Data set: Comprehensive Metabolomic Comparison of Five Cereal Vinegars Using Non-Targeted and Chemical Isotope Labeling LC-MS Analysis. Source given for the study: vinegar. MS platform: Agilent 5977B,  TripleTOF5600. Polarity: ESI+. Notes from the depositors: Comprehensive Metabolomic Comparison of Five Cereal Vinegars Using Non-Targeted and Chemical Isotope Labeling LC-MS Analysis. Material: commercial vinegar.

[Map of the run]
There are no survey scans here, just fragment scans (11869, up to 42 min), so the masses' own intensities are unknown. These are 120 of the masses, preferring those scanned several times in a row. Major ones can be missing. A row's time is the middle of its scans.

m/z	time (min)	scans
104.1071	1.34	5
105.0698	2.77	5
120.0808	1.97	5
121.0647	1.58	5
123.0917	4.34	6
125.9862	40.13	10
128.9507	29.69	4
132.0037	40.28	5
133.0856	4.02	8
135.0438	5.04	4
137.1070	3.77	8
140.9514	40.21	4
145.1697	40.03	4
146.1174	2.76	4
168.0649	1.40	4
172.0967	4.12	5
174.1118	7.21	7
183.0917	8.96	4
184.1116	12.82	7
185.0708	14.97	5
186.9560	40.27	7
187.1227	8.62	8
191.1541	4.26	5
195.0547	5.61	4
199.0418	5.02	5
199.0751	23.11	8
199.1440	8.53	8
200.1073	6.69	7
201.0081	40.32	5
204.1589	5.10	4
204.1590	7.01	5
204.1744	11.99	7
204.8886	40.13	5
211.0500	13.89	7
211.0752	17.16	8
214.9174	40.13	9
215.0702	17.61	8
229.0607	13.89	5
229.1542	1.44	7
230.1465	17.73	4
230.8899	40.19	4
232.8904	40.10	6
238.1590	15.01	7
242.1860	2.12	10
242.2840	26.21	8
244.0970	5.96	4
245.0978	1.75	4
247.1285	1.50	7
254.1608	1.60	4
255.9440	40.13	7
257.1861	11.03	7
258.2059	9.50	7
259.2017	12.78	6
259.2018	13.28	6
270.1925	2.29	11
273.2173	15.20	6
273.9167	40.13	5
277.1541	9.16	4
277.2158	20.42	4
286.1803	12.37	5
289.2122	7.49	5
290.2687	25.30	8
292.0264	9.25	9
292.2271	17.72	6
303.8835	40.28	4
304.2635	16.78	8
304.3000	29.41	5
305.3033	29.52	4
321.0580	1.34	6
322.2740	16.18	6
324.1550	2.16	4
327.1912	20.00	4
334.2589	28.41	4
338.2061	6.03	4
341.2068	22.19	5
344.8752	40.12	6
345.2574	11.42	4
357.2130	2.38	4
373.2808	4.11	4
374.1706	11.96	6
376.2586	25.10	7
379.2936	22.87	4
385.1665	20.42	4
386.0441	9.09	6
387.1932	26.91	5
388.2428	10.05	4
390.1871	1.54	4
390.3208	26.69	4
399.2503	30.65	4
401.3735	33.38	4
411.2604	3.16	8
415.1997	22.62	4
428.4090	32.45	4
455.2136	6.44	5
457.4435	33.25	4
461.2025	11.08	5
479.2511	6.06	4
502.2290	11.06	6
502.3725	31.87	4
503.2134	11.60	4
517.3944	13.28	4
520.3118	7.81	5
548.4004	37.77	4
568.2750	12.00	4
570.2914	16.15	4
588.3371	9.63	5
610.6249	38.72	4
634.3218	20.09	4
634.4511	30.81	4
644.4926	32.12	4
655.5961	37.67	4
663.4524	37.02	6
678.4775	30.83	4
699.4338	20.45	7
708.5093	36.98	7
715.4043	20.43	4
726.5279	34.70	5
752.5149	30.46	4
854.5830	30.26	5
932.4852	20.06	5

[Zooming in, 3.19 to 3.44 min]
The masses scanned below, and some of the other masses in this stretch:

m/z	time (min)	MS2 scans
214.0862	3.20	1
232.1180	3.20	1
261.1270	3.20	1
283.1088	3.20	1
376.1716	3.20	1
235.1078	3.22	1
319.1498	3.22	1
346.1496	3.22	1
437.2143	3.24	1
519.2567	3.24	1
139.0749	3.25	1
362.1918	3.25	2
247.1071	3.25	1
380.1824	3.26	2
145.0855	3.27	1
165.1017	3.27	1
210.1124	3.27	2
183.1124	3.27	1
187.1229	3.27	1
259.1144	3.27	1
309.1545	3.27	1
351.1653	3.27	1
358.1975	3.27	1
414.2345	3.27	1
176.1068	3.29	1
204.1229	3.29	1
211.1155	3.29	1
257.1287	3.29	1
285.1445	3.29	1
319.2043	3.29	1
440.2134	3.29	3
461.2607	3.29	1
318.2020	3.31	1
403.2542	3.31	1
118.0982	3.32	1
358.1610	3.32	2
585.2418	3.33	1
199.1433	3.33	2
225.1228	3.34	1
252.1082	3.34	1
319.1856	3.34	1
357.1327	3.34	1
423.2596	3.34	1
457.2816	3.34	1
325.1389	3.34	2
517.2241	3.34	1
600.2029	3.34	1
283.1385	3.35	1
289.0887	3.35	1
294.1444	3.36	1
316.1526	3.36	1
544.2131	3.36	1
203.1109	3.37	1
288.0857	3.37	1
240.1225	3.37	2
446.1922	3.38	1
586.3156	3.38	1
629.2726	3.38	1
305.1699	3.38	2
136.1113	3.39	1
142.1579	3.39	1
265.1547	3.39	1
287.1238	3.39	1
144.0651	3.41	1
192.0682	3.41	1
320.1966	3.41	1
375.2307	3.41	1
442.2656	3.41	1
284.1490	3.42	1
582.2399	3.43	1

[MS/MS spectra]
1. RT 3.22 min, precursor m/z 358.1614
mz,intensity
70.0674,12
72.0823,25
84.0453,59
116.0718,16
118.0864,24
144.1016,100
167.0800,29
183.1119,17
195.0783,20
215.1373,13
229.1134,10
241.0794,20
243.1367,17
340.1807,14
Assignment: Ion formula C15H24N3O7+; adduct and structure open.
Assigned peaks:
  183.1119 C9H15N2O2+
  144.1016 C7H14NO2+
  118.0864 C5H12NO2+
  116.0718 C5H10NO2+
  84.0453 C4H6NO+

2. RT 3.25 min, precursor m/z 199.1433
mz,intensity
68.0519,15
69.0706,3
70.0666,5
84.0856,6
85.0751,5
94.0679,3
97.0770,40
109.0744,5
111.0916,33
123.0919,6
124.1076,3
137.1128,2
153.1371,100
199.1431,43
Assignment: Neutral losses: CH2O2 to 153.1371. Small ions: 123.0919 C7H11N2+, 111.0916 C6H11N2+, 97.0770 C5H9N2+, 85.0751 C4H9N2+. No confident formula. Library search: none.

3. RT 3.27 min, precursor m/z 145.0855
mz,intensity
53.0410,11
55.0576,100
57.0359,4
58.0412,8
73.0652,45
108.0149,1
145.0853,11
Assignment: Tentative composition C7H13O3+. The call may need more than this one scan. Some main peaks are unassigned, so the spectrum may be mixed.

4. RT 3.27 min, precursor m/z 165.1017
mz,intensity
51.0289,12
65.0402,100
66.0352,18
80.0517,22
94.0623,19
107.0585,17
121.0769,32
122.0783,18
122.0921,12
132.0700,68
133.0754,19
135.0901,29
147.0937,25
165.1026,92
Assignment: Ion formula C9H13N2O+; adduct and structure open. Another ion of the same compound would help confirm this. Some main peaks are unassigned, so the spectrum may be mixed.

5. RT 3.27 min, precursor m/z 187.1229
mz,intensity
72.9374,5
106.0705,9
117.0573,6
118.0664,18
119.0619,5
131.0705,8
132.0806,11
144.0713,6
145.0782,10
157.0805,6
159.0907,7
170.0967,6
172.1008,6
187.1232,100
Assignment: Likely formula C12H14N2 ([M+H]+, ion C12H15N2+).

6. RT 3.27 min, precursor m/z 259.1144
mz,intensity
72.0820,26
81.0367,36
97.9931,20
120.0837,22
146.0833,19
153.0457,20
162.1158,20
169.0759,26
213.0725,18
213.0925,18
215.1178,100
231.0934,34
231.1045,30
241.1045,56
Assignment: Neutral losses: H2O to 241.1045, C2H6O to 213.0725. Small ions: 72.0820 C4H10N+. No confident formula. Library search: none.

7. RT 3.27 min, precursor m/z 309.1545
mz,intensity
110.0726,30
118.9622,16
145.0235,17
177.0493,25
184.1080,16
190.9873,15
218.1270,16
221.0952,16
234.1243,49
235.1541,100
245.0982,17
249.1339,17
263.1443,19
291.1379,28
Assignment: Neutral losses: C2H4O2 to 249.1339, C2H2O3 to 235.1541, C2H5NO2 to 234.1243. Candidate ion formulas, none certain: C14H21N4O4+ 0.18. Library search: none.

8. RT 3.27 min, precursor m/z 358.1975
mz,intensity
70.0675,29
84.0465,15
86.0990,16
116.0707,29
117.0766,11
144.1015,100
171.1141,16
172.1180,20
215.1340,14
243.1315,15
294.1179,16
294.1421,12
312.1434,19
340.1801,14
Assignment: Tentative composition C16H28N3O6+.

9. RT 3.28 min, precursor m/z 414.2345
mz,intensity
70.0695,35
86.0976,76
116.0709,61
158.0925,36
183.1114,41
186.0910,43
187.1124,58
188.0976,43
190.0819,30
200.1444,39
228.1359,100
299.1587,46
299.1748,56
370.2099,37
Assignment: Tentative composition C18H32N5O6+.
Assigned peaks:
  370.2099 C16H28N5O5+ loss of C2H4O
  200.1444 C14H18N+
  190.0819 C6H12N3O4+
  187.1124 C13H15O+
  186.0910 C12H12NO+
  158.0925 C6H12N3O2+
  116.0709 C5H10NO2+
  86.0976 C5H12N+

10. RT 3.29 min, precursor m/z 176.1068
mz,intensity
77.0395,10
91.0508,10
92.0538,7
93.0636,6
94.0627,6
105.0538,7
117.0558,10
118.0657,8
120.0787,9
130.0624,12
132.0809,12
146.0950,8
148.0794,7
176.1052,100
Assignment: Small ions: 132.0809 C9H10N+, 118.0657 C8H8N+, 77.0395 C6H5+. No confident formula. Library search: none.

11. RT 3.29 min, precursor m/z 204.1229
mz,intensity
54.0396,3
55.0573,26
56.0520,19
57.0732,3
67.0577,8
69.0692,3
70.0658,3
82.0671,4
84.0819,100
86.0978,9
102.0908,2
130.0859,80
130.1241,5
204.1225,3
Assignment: Ion formula C9H18NO4+; adduct and structure open.
Assigned peaks:
  204.1225 C9H18NO4+ precursor
  130.0859 C6H12NO2+ loss of C3H6O2
  84.0819 C5H10N+

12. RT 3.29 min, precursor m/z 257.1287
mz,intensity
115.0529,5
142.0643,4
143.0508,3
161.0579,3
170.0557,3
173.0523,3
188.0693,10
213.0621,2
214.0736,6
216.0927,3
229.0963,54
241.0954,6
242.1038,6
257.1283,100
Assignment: Ion formula C15H17N2O2+; adduct and structure open.
Assigned peaks:
  257.1283 C15H17N2O2+ precursor
  241.0954 C14H13N2O2+ loss of CH4
  229.0963 C13H13N2O2+ loss of C2H4
  188.0693 C11H10NO2+ loss of C4H7N
  142.0643 C10H8N+

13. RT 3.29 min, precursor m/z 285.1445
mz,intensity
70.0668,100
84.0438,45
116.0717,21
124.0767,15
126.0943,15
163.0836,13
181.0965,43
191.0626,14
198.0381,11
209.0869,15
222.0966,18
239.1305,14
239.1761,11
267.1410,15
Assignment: Small ions: 124.0767 C7H10NO+, 116.0717 C5H10NO2+. No confident formula. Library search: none.

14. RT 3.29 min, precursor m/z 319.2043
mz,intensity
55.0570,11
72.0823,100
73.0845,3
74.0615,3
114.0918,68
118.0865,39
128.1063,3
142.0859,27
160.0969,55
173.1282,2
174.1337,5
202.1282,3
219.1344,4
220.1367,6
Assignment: Likely formula C14H27N3O5 ([M+H]+, ion C14H28N3O5+). What was isolated is the M+1 isotope of that ion.

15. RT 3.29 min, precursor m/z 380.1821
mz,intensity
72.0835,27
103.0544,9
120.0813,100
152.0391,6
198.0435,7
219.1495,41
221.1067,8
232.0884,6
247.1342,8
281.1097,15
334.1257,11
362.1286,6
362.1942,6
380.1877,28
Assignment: Likely formula C18H25N3O6 ([M+H]+, ion C18H26N3O6+).
Chance of each structure for C18H25N3O6 [M+H]+:
  0.29 Val-Phe-Asp, CC(C)C(N)C(=O)NC(Cc1ccccc1)C(=O)NC(CC(=O)O)C(=O)O
  0.16 Val-Asp-Phe, CC(C)C(N)C(=O)NC(CC(=O)O)C(=O)NC(Cc1ccccc1)C(=O)O
  0.11 Phe-Val-Asp, CC(C)C(NC(=O)C(N)Cc1ccccc1)C(=O)NC(CC(=O)O)C(=O)O
  0.04 Phe-Asp-Val, CC(C)C(NC(=O)C(CC(=O)O)NC(=O)C(N)Cc1ccccc1)C(=O)O
  0.40 not listed
Assigned peaks:
  247.1342 C15H19O3+
  221.1067 C15H13N2+
  219.1495 C13H19N2O+
  120.0813 C8H10N+
  103.0544 C8H7+

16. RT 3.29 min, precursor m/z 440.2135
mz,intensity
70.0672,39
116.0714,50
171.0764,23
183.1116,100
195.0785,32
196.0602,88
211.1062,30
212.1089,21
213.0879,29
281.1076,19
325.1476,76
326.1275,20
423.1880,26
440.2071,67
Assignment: Neutral losses: NH3 to 423.1880. Small ions: 116.0714 C5H10NO2+. No confident formula. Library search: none.

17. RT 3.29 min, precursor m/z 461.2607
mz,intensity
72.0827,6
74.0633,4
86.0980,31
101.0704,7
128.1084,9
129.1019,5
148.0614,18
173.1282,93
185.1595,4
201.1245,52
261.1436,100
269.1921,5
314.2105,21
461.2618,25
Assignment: Likely formula C20H36N4O8 ([M+H]+, ion C20H37N4O8+).
Assigned peaks:
  461.2618 C20H37N4O8+ precursor
  261.1436 C11H21N2O5+
  201.1245 C9H17N2O3+
  173.1282 C8H17N2O2+
  148.0614 C5H10NO4+
  129.1019 C6H13N2O+
  101.0704 C4H9N2O+

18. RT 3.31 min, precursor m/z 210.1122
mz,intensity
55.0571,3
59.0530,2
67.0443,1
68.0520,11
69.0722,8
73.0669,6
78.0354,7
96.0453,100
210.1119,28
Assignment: Likely Tyrosine ethyl ester, CCOC(=O)C(N)Cc1ccc(O)cc1 (C11H15NO3, [M+H]+). A better scan would help confirm this.
Chance of each structure for C11H15NO3 [M+H]+:
  0.71 Tyrosine ethyl ester, CCOC(=O)C(N)Cc1ccc(O)cc1
  0.29 not listed
Assigned peaks:
  210.1119 C11H16NO3+ precursor
  96.0453 C5H6NO+

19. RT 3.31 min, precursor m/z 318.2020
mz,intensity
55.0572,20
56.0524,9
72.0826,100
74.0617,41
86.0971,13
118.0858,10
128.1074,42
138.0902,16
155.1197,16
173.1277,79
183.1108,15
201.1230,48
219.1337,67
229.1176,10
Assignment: Likely formula C14H27N3O5 ([M+H]+, ion C14H28N3O5+).
Chance of each structure for C14H27N3O5 [M+H]+:
  0.49 Val-Thr-Val, CC(C)C(N)C(=O)NC(C(=O)NC(C(=O)O)C(C)C)C(C)O
  0.51 not listed
Assigned peaks:
  229.1176 C10H17N2O4+ loss of C4H11NO
  219.1337 C9H19N2O4+ loss of C5H9NO
  201.1230 C9H17N2O3+
  173.1277 C8H17N2O2+
  138.0902 C8H12NO+
  128.1074 C7H14NO+
  118.0858 C5H12NO2+
  86.0971 C5H12N+

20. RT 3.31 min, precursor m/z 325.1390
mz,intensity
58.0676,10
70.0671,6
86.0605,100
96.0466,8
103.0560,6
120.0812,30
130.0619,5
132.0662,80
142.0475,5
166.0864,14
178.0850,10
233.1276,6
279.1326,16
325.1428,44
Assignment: Likely formula C15H20N2O6 ([M+H]+, ion C15H21N2O6+). Likely class: Carboxylic acids and derivatives.
Assigned peaks:
  325.1428 C15H21N2O6+ precursor
  279.1326 C14H19N2O4+ loss of CH2O2
  233.1276 C13H17N2O2+ loss of C2H4O4
  178.0850 C10H12NO2+
  166.0864 C9H12NO2+
  132.0662 C5H10NO3+
  120.0812 C8H10N+
  86.0605 C4H8NO+

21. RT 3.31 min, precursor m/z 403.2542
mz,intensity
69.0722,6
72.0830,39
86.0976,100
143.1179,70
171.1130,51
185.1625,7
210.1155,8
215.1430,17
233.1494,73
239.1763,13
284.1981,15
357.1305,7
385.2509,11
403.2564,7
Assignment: Likely formula C18H34N4O6 ([M+H]+, ion C18H35N4O6+). Likely class: Polypeptides.
Assigned peaks:
  403.2564 C18H35N4O6+ precursor
  284.1981 C14H26N3O3+
  239.1763 C13H23N2O2+
  233.1494 C10H21N2O4+
  215.1430 C15H19O+
  171.1130 C8H15N2O2+
  143.1179 C7H15N2O+
  86.0976 C5H12N+

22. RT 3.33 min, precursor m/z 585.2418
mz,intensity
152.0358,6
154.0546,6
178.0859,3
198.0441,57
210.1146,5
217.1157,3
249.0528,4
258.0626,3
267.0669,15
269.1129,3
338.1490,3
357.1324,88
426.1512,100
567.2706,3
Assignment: Ion formula C26H33N8O8+; adduct and structure open. Another ion of the same compound would help confirm this.
Assigned peaks:
  426.1512 C19H20N7O5+

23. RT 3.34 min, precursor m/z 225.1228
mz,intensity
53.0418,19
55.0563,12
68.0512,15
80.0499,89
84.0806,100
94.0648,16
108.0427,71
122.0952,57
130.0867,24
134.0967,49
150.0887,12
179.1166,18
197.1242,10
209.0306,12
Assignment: Likely formula C11H16N2O3 ([M+H]+, ion C11H17N2O3+). Likely class: Carboxylic acids and derivatives.
Assigned peaks:
  179.1166 C10H15N2O+ loss of CH2O2
  134.0967 C9H12N+ loss of C2H5NO3
  130.0867 C6H12NO2+ loss of C5H5NO
  122.0952 C8H12N+
  94.0648 C6H8N+
  84.0806 C5H10N+
  80.0499 C5H6N+

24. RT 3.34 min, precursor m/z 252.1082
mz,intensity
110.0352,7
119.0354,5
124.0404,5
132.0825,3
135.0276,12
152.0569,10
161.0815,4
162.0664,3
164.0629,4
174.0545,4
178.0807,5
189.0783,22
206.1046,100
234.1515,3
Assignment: Likely formula C10H13N5O3 ([M+H]+, ion C10H14N5O3+). Likely class: Carboxylic acids and derivatives.
Assigned peaks:
  206.1046 C9H12N5O+ loss of CH2O2
  189.0783 C9H9N4O+ loss of CH5NO2
  161.0815 C8H9N4+ loss of C2H5NO3
  152.0569 C5H6N5O+
  124.0404 C6H6NO2+
  119.0354 C5H3N4+
  110.0352 C4H4N3O+

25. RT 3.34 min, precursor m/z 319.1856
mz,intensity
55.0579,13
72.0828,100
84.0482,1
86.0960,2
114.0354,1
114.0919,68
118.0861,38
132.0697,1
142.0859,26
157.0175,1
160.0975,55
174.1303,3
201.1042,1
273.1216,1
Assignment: Ion formula C14H27N2O6+; adduct and structure open.
Assigned peaks:
  160.0975 C7H14NO3+
  142.0859 C7H12NO2+
  118.0861 C5H12NO2+
  114.0919 C6H12NO+

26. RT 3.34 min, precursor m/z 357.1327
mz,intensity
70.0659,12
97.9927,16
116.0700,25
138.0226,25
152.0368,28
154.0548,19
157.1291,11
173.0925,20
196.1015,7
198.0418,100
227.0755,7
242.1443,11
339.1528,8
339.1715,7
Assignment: Neutral losses: C8H13NO5 to 154.0548. Small ions: 116.0700 C5H10NO2+, 70.0659 C4H8N+. Candidate ion formulas, none certain: C12H25N2O8S+ 0.11. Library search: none.

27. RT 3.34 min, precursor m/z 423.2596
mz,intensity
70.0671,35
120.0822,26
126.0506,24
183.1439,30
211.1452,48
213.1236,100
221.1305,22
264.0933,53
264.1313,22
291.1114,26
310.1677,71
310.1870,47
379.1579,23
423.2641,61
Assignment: Tentative composition C21H35N4O5+.
Chance of each structure for C21H34N4O5 [M+H]+:
  0.05 CCC(C)C(NC(=O)C1CCCN1)C(=O)N1CCCC1C(=O)N1CCCC1C(=O)O (in silico)
  0.03 CC(C)CC(NC(=O)C1CCCN1)C(=O)N1CCCC1C(=O)N1CCCC1C(=O)O (in silico)
  0.03 CCC(C)C(N)C(=O)N1CCCC1C(=O)N1CCCC1C(=O)N1CCCC1C(=O)O (in silico)
  0.89 not listed
Assigned peaks:
  423.2641 C21H35N4O5+ precursor
  213.1236 C10H17N2O3+
  211.1452 C11H19N2O2+

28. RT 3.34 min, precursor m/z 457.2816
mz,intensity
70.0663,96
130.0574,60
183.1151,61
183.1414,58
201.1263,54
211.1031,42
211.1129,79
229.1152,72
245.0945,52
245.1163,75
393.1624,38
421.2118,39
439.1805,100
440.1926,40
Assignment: Small ions: 70.0663 C4H8N+. No confident formula. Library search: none.

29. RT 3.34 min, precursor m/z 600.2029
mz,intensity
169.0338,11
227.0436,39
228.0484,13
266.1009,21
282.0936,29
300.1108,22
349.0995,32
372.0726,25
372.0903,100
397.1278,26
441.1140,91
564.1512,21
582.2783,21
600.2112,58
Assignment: Neutral losses: C8H13NO5 to 397.1278. Candidate ion formulas, none certain: C28H35NNaO12+ 0.18. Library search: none.

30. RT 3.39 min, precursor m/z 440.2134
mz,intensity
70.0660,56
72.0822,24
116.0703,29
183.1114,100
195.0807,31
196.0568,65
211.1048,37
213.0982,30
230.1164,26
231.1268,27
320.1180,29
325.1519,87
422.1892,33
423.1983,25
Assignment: Likely formula C19H29N5O7 ([M+H]+, ion C19H30N5O7+). A better scan would help confirm this.
Assigned peaks:
  325.1519 C14H21N4O5+
  320.1180 C10H18N5O7+
  211.1048 C5H15N4O5+
  196.0568 C4H10N3O6+
  195.0807 C14H11O+
  116.0703 C5H10NO2+
  70.0660 C4H8N+

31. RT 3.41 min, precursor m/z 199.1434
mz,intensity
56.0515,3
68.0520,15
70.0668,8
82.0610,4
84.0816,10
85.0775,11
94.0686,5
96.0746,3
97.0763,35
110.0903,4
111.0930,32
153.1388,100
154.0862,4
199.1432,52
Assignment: Likely formula C10H18N2O2 ([M+H]+, ion C10H19N2O2+). Likely class: Carboxylic acids and derivatives.
Chance of each structure for C10H18N2O2 [M+H]+:
  0.42 2-(3-cyanopropylamino)-4-methylpentanoic acid, CC(C)CC(NCCCC#N)C(=O)O
  0.23 2-(3,4-dihydro-2H-pyrrol-5-ylamino)-4-methylpentanoic acid, CC(C)CC(NC1=NCCC1)C(=O)O
  0.35 not listed
Assigned peaks:
  199.1432 C10H19N2O2+ precursor
  153.1388 C9H17N2+ loss of CH2O2
  111.0930 C6H11N2+ loss of C4H8O2
  97.0763 C5H9N2+
  84.0816 C5H10N+

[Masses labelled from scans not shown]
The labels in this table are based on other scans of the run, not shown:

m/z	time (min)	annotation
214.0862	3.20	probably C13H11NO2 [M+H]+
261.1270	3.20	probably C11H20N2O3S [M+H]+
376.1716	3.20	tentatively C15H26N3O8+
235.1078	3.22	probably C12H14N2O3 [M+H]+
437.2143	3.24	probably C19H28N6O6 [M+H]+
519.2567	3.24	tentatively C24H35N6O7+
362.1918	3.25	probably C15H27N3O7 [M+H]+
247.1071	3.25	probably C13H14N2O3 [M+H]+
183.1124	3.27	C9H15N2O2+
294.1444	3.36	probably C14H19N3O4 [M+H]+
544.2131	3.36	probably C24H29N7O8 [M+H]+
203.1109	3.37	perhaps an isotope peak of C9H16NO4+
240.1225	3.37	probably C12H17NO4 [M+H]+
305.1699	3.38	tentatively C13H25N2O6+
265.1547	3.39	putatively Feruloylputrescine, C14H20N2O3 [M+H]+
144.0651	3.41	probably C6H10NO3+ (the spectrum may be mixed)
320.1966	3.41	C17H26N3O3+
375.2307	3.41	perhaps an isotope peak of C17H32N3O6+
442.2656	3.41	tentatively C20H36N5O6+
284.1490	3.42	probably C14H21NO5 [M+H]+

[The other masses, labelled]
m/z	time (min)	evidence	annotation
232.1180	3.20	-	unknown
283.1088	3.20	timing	probably [M+Na]+ of the molecule that gives 261.1270 (C11H20N2O3S)
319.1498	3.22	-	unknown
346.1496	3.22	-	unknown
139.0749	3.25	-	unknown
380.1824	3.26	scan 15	probably C18H25N3O6 [M+H]+
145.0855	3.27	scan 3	tentatively C7H13O3+ (the spectrum may be mixed)
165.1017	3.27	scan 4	probably C9H13N2O+ (the spectrum may be mixed)
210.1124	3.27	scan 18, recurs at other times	likely Tyrosine ethyl ester, C11H15NO3 [M+H]+ (perhaps background, or a peak's tail)
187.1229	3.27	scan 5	probably C12H14N2 [M+H]+
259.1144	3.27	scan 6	unknown
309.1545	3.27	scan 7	unknown
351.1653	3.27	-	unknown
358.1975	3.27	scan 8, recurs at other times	tentatively C16H28N3O6+ (perhaps background, or a peak's tail)
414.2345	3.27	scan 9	tentatively C18H32N5O6+
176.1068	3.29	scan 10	unknown
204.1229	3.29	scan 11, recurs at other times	C9H18NO4+ (perhaps background, or a peak's tail)
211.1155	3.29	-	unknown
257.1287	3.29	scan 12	C15H17N2O2+
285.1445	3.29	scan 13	unknown
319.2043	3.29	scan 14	perhaps an isotope peak of C14H28N3O5+
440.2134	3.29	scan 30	probably C19H29N5O7 [M+H]+
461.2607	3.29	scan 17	probably C20H36N4O8 [M+H]+
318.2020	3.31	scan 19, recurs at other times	probably C14H27N3O5 [M+H]+ (perhaps background, or a peak's tail)
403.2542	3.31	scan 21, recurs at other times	probably C18H34N4O6 [M+H]+ (perhaps background, or a peak's tail)
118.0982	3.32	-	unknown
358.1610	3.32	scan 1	C15H24N3O7+
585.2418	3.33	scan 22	probably C26H33N8O8+
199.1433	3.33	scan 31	probably C10H18N2O2 [M+H]+
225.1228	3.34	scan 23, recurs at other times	probably C11H16N2O3 [M+H]+ (perhaps background, or a peak's tail)
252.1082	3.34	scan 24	probably C10H13N5O3 [M+H]+
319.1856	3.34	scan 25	C14H27N2O6+
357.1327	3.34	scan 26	unknown
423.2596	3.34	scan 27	tentatively C21H35N4O5+
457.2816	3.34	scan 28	unknown
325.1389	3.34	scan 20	probably C15H20N2O6 [M+H]+
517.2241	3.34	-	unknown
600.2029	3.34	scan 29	unknown
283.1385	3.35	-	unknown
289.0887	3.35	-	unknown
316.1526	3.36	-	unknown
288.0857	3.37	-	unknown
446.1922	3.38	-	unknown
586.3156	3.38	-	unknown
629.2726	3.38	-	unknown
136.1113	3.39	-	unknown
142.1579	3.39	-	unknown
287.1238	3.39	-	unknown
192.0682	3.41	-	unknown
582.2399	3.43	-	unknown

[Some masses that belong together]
- At 3.20 min, 2 masses probably come from one molecule, C11H20N2O3S: 261.1270 [M+H]+ and 283.1088 [M+Na]+.